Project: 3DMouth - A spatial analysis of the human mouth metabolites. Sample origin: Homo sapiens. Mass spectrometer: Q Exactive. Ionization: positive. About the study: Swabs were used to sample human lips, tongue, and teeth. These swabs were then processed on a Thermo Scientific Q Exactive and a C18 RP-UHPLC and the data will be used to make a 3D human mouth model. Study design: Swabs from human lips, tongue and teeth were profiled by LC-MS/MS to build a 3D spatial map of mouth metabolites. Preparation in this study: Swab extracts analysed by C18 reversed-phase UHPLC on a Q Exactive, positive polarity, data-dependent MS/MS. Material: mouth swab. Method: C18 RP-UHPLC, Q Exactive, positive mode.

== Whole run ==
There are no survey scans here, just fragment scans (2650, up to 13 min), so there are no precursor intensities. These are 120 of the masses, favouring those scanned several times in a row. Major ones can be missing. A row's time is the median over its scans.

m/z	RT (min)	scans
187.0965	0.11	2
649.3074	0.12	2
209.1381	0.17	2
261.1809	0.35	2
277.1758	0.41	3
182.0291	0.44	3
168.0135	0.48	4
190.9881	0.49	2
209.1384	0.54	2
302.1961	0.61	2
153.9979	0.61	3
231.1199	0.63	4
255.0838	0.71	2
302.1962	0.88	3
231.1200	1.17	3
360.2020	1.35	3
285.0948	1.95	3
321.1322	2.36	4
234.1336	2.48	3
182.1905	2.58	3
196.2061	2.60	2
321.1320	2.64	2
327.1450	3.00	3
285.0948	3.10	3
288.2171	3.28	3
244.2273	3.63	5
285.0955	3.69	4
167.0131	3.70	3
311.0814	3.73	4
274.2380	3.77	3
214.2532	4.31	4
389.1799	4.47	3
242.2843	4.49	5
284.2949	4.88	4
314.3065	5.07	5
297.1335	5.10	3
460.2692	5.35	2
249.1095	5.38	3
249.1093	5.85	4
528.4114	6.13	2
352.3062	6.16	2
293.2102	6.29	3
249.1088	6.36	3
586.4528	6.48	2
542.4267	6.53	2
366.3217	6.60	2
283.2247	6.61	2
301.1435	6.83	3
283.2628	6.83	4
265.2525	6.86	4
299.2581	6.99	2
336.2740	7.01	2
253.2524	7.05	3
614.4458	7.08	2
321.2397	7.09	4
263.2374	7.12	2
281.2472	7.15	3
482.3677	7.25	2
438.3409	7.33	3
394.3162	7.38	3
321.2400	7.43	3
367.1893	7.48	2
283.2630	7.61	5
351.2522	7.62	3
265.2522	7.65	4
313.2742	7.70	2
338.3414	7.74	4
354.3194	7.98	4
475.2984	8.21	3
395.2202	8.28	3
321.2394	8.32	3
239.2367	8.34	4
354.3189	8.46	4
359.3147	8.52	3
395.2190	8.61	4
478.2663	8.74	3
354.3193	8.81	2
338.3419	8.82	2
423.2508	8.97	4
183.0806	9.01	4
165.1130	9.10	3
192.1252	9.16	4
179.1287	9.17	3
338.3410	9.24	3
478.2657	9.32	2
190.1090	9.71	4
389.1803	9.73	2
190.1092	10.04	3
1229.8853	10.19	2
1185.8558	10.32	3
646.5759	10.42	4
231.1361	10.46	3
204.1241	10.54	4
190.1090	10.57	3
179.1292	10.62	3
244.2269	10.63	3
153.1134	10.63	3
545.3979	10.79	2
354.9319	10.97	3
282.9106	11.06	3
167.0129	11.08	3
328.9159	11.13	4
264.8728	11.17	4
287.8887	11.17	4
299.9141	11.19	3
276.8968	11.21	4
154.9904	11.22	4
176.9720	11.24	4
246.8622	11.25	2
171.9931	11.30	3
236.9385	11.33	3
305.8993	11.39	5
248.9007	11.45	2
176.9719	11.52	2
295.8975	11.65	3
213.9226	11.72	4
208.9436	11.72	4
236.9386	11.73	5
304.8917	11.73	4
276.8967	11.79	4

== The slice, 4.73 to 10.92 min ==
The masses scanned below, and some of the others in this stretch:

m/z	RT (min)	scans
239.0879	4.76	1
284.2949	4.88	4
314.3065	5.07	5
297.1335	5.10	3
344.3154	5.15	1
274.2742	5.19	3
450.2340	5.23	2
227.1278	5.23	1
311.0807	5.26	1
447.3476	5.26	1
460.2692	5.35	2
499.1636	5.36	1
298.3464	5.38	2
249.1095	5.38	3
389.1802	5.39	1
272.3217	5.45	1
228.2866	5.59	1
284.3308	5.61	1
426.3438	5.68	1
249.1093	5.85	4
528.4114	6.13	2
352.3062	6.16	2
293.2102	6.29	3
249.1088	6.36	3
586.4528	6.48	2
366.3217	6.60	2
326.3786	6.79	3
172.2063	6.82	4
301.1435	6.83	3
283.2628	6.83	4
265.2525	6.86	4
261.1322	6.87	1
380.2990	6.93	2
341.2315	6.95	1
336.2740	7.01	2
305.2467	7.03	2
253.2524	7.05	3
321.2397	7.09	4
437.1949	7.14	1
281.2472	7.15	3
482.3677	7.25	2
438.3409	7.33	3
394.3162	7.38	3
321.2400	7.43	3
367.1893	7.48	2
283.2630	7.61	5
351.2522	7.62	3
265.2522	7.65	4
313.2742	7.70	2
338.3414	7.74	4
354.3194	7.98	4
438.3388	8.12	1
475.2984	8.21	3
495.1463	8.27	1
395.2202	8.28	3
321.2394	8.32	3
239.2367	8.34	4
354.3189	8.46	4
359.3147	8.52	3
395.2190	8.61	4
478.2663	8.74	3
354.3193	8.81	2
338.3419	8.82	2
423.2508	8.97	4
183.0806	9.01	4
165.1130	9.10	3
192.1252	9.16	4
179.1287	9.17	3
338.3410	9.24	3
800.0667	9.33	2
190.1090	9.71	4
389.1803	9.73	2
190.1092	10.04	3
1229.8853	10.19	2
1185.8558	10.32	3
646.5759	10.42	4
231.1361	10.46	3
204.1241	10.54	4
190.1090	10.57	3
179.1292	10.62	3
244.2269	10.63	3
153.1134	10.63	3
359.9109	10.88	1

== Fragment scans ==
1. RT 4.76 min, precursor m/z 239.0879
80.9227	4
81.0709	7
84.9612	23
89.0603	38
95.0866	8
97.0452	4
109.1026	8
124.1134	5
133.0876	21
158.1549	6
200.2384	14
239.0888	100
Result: [M+Na]+ of C10H16O5; best candidate, uncertain: Lactone G (AA-DEG), O=C1CCCCC(=O)OCCOCCO1. This ion alone may not settle the call.

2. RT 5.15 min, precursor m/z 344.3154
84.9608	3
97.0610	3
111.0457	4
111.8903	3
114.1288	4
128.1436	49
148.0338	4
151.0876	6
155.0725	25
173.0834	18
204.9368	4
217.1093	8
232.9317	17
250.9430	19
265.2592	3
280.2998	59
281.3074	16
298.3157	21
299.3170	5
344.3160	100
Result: Mass differences fit CH2O2 + H2O to 280.2998. Assigned ions: 280.2998 C19H38N+, 128.1436 C8H18N+. [M+H]+ of C20H41NO3; a weak lead is CCCCCCCCCCCCCCCCNC(C(=O)O)C(C)O or something close to it.

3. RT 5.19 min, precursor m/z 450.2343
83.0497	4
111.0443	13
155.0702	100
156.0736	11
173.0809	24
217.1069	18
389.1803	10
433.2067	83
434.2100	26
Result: Mass differences fit NH3 to 433.2067. Assigned product ions: 433.2067 C20H33O10+, 217.1069 C10H17O5+, 173.0809 C8H13O4+, 155.0702 C8H11O3+. [M+NH4]+ of C20H32O10, probably 1,4,7,14,17,20-hexaoxacyclohexacosane-8,13,21,26-tetrone, O=C1CCCCC(=O)OCCOCCOC(=O)CCCCC(=O)OCCOCCO1. Likely class: Carboxylic acids and derivatives.
Candidates for C20H32O10 [M+NH4]+, with the chance of each:
- 0.74 1,4,7,14,17,20-hexaoxacyclohexacosane-8,13,21,26-tetrone, O=C1CCCCC(=O)OCCOCCOC(=O)CCCCC(=O)OCCOCCO1
- 0.26 other

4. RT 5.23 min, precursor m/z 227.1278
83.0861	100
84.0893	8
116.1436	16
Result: [M+H]+ of C12H18O4; best candidate, uncertain: 1,6-Bis(acryloyloxy)hexane, C=CC(=O)OCCCCCCOC(=O)C=C.
Candidates for C12H18O4 [M+H]+, with the chance of each:
- 0.62 1,6-Bis(acryloyloxy)hexane, C=CC(=O)OCCCCCCOC(=O)C=C
- 0.38 other

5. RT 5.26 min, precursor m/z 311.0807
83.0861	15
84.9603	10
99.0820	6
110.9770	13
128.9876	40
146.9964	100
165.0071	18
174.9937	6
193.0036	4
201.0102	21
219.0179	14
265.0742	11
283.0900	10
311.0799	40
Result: Mass differences fit CH2O2 to 265.0742. Small ions: 99.0820 C6H11O+, 83.0861 C6H11+. Tentative formulas, best first: C11H21O6P2+ 0.15; C12H15N4O4S+ 0.08.

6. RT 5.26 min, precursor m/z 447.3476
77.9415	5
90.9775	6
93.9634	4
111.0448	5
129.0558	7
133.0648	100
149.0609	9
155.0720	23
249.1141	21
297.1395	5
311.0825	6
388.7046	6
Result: The ion is C28H47O4+. This scan alone may not settle the call.

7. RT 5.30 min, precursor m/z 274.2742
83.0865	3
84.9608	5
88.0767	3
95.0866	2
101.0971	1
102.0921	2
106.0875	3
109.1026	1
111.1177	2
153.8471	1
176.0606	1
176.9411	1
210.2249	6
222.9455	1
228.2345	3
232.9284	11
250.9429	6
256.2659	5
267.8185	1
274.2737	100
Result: The ion is C16H36NO2+. This scan alone may not settle the call.

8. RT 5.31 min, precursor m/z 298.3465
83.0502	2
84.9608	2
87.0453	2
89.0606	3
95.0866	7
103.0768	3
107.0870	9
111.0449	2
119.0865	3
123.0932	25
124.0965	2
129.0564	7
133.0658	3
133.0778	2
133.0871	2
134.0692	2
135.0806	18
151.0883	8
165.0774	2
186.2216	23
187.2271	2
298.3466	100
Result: Tentative composition C20H44N+.

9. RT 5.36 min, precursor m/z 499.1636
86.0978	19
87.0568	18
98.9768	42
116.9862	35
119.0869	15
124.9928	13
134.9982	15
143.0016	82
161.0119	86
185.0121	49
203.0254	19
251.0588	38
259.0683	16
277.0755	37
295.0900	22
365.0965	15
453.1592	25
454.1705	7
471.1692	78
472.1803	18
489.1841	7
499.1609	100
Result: Mass differences fit CO to 471.1692, CH2O2 to 453.1592. Small ions: 119.0869 C9H11+, 87.0568 C3H7N2O+, 86.0978 C5H12N+. Often a marker: 86.0978 (leucine or isoleucine immonium); isomers are possible.

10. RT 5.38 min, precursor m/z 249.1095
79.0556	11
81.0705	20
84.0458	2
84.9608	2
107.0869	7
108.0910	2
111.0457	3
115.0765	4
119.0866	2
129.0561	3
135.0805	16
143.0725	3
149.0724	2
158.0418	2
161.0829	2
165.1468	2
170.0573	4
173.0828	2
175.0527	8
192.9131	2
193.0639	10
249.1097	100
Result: Tentative composition C12H18NaO4+. This scan alone may not settle the call.
Candidates for C12H18O4 [M+Na]+, with the chance of each:
- 0.18 CCCCOC(=O)C1=CC(=O)CC(C)(C)O1
- 0.82 other

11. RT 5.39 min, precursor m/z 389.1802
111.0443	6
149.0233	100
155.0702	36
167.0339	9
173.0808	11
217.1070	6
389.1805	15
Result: Assigned ions: 173.0808 C8H13O4+, 155.0702 C8H11O3+, 149.0233 C8H5O3+. [M+H]+ of C18H28O9; best candidate, uncertain: 1,4,7,14,17-pentaoxacyclotricosane-8,13,18,23-tetrone, O=C1CCCCC(=O)OCCOC(=O)CCCCC(=O)OCCOCCO1.
Candidates for C18H28O9 [M+H]+, with the chance of each:
- 0.62 1,4,7,14,17-pentaoxacyclotricosane-8,13,18,23-tetrone, O=C1CCCCC(=O)OCCOC(=O)CCCCC(=O)OCCOCCO1
- 0.38 other

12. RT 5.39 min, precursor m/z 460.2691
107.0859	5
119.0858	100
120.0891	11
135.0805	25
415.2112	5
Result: Tentative composition C26H38NO6+. This scan alone may not settle the call.

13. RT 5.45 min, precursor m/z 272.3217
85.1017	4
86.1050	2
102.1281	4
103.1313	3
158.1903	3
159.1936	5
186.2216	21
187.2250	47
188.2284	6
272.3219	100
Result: No confident match or formula.

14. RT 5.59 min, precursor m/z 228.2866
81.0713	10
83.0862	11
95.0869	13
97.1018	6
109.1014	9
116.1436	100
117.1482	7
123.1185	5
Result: Not annotated.

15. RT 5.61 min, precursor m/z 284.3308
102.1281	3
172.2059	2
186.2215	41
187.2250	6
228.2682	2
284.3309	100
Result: Fragments: 186.2215 C12H28N+, 102.1281 C6H16N+. Tentative composition C19H42N+.

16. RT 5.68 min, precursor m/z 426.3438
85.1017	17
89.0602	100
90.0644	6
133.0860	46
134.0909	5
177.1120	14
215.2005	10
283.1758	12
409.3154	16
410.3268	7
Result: Mass differences fit NH3 to 409.3154. Assigned ions: 133.0860 C6H13O3+, 89.0602 C4H9O2+. [M+NH4]+ of C21H44O7; best candidate, uncertain: CCCCCCCCCOCCOCCOCCOCCOCCOCCO. Likely class: Organooxygen compounds.
Candidates for C21H44O7 [M+NH4]+, with the chance of each:
- 0.65 CCCCCCCCCOCCOCCOCCOCCOCCOCCO
- 0.35 other

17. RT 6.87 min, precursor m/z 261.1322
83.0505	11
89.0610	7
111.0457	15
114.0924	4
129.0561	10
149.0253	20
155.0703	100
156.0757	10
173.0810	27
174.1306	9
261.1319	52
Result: Likely magnesium adduct ion: MgC12H19N3O2+.

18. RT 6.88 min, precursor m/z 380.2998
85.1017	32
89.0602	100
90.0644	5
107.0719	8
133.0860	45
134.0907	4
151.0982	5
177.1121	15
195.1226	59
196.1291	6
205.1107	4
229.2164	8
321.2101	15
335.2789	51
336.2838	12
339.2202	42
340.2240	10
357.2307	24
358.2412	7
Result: Mass differences fit CH3NO to 335.2789. C19H42NO6+; most likely C19H38O6 as [M+NH4]+. No structure assigned. This scan alone may not settle the call.
Candidates for C19H38O6 [M+NH4]+, with the chance of each:
- 0.17 CCCCCCCCCCOCCOCCOCCOCCOC=O (in silico)
- 0.83 other

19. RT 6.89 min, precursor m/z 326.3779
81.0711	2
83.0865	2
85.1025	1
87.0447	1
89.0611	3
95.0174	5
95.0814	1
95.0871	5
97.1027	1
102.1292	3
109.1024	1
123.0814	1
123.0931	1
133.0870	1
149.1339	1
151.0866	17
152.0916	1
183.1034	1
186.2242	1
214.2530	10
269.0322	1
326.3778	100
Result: Tentative composition C22H48N+. This scan alone may not settle the call.

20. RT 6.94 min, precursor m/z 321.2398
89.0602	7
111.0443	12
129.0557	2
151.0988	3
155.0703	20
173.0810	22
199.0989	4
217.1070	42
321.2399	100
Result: Tentative composition C18H34NaO3+. This scan alone may not settle the call.

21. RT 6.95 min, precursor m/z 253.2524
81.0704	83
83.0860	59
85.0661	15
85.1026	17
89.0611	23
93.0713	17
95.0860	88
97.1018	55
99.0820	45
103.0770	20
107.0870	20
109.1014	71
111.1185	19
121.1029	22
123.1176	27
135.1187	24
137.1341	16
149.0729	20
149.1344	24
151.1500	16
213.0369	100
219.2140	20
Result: The ion is C17H33O+. This scan alone may not settle the call.

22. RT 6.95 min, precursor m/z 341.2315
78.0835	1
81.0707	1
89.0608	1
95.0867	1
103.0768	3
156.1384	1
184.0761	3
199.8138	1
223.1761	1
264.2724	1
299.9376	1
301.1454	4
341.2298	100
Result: Small ions: 103.0768 C5H11O2+, 95.0867 C7H11+, 89.0608 C4H9O2+, 81.0707 C6H9+. Often a marker: 89.0608 (polyethylene glycol unit); isomers are possible.

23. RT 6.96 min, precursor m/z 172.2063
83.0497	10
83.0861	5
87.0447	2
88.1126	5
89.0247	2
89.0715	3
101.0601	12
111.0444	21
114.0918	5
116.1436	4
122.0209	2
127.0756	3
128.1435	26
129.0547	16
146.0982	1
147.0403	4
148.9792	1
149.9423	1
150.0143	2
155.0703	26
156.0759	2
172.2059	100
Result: Mass differences fit C4H8 to 116.1436. Tentative composition C11H26N+. The call may need more than this one scan.

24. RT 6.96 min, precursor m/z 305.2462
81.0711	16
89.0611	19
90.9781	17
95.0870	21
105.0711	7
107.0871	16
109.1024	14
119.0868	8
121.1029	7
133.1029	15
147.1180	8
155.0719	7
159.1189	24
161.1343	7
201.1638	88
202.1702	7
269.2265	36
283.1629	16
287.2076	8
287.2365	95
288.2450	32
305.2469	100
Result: Mass differences fit H2O to 287.2365, 2 H2O to 269.2265. Tentative composition C20H33O2+. This scan alone may not settle the call.
Candidates for C20H32O2 [M+H]+, with the chance of each:
- 0.06 Drostanolone, CC1CC2(C)C(CCC3C4CCC(O)C4(C)CCC32)CC1=O
- 0.04 mestanolone, CC12CCC(=O)CC1CCC1C2CCC2(C)C1CCC2(C)O
- 0.90 other

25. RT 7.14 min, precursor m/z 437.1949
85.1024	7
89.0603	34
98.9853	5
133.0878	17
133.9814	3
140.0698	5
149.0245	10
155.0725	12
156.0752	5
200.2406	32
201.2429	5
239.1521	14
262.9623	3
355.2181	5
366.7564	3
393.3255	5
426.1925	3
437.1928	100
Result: Small ions: 89.0603 C4H9O2+, 85.1024 C6H13+. Often a marker: 89.0603 (polyethylene glycol unit); isomers are possible.

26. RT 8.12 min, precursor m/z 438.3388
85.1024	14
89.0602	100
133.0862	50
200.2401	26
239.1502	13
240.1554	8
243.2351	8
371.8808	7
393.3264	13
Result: Small ions: 89.0602 C4H9O2+, 85.1024 C6H13+. Often a marker: 89.0602 (polyethylene glycol unit); isomers are possible.

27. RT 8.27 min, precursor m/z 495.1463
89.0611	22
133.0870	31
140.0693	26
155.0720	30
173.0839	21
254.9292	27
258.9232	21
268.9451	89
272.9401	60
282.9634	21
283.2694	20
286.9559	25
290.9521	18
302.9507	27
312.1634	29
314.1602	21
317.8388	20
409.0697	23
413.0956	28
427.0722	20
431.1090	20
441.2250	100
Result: Small ions: 89.0611 C4H9O2+. Often a marker: 89.0611 (polyethylene glycol unit); isomers are possible.

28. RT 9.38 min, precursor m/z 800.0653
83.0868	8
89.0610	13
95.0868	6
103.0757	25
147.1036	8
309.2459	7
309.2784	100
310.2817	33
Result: Small ions: 95.0868 C7H11+, 89.0610 C4H9O2+, 83.0868 C6H11+.

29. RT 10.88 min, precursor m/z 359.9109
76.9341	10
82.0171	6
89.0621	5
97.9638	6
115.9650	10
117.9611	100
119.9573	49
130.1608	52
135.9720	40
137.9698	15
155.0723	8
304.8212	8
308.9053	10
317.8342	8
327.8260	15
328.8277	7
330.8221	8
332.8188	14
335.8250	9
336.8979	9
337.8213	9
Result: Likely inorganic or metal-containing ion.

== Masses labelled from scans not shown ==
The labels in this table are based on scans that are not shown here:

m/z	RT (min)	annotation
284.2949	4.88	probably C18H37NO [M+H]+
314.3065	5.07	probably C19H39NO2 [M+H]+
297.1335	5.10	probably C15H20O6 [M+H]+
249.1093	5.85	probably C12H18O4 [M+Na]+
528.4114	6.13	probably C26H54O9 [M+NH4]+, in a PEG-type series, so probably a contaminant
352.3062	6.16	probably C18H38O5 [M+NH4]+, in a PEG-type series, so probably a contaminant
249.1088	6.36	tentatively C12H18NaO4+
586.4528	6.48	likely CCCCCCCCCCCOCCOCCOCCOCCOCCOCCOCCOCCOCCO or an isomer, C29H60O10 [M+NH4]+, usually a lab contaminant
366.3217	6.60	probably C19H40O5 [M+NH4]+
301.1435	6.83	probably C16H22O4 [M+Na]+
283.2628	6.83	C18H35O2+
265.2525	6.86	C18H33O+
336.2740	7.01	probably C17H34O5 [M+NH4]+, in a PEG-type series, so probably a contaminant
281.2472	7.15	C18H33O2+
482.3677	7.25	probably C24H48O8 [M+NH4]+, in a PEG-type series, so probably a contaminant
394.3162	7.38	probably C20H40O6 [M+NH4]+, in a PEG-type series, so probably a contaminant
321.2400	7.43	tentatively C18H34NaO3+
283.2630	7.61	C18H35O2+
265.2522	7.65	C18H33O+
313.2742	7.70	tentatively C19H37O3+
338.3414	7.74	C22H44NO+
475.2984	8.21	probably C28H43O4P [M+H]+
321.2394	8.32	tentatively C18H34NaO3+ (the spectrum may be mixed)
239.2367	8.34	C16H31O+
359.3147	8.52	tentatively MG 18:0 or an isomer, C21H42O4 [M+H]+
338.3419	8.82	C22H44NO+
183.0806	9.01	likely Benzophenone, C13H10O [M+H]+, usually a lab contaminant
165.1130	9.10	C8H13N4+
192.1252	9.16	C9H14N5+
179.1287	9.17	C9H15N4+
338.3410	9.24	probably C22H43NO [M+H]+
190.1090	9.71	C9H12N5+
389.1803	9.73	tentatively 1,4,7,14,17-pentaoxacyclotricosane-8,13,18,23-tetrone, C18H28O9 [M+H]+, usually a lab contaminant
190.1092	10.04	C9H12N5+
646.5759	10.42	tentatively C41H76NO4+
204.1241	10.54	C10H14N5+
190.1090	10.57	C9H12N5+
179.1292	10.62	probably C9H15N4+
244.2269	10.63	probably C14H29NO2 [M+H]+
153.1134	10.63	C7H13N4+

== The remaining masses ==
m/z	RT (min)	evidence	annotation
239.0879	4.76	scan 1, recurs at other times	tentatively Lactone G (AA-DEG), C10H16O5 [M+Na]+, usually a lab contaminant (perhaps background, or a peak's tail)
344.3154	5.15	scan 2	tentatively CCCCCCCCCCCCCCCCNC(C(=O)O)C(C)O or an isomer, C20H41NO3 [M+H]+
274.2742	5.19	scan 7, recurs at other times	probably C16H36NO2+ (perhaps background, or a peak's tail)
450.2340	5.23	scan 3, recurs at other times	likely 1,4,7,14,17,20-hexaoxacyclohexacosane-8,13,21,26-tetrone, C20H32O10 [M+NH4]+, usually a lab contaminant (perhaps background, or a peak's tail)
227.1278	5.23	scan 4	tentatively 1,6-Bis(acryloyloxy)hexane, C12H18O4 [M+H]+, usually a lab contaminant
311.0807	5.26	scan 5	unassigned
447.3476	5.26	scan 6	probably C28H47O4+
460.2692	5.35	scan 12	tentatively C26H38NO6+
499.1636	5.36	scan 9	unassigned
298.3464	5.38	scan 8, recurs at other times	tentatively C20H44N+ (perhaps background, or a peak's tail)
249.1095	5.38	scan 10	tentatively C12H18NaO4+
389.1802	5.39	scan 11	tentatively 1,4,7,14,17-pentaoxacyclotricosane-8,13,18,23-tetrone, C18H28O9 [M+H]+, usually a lab contaminant
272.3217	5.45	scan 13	unassigned
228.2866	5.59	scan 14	unassigned
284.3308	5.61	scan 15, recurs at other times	tentatively C19H42N+ (perhaps background, or a peak's tail)
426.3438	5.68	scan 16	tentatively CCCCCCCCCOCCOCCOCCOCCOCCOCCO, C21H44O7 [M+NH4]+, usually a lab contaminant
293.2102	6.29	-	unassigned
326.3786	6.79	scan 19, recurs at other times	tentatively C22H48N+ (perhaps background, or a peak's tail)
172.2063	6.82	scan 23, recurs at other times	tentatively C11H26N+ (perhaps background, or a peak's tail)
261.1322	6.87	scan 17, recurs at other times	probably a magnesium adduct ion (perhaps background, or a peak's tail)
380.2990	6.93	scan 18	probably C19H38O6 [M+NH4]+, in a PEG-type series, so probably a contaminant
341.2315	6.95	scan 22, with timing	probably [M+Na]+ of the molecule that gives 336.2740 (C17H34O5), in a PEG-type series, so probably a contaminant
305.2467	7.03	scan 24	tentatively C20H33O2+
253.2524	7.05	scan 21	probably C17H33O+
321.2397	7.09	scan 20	tentatively C18H34NaO3+
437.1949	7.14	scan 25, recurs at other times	unassigned (perhaps background, or a peak's tail)
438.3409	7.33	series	likely a PEG-type polymer or detergent, in a series 44.026 Da apart in neutral mass
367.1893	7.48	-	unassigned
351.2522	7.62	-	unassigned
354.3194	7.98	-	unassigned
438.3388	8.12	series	likely a PEG-type polymer or detergent, in a series 44.026 Da apart in neutral mass
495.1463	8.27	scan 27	unassigned
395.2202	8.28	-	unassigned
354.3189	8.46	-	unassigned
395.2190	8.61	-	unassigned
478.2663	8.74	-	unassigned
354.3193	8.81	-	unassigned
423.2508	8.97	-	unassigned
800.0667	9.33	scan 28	unassigned
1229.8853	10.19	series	likely a PEG-type polymer or detergent, in a series 44.026 Da apart in neutral mass
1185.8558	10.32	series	likely a PEG-type polymer or detergent, in a series 44.026 Da apart in neutral mass
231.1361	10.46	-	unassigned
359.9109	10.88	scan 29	probably an inorganic or metal-containing ion

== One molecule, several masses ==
- At 7.01 min, 2 masses probably come from one molecule, C17H34O5, in a PEG-type series, so probably a contaminant: 336.2740 [M+NH4]+ and 341.2315 [M+Na]+.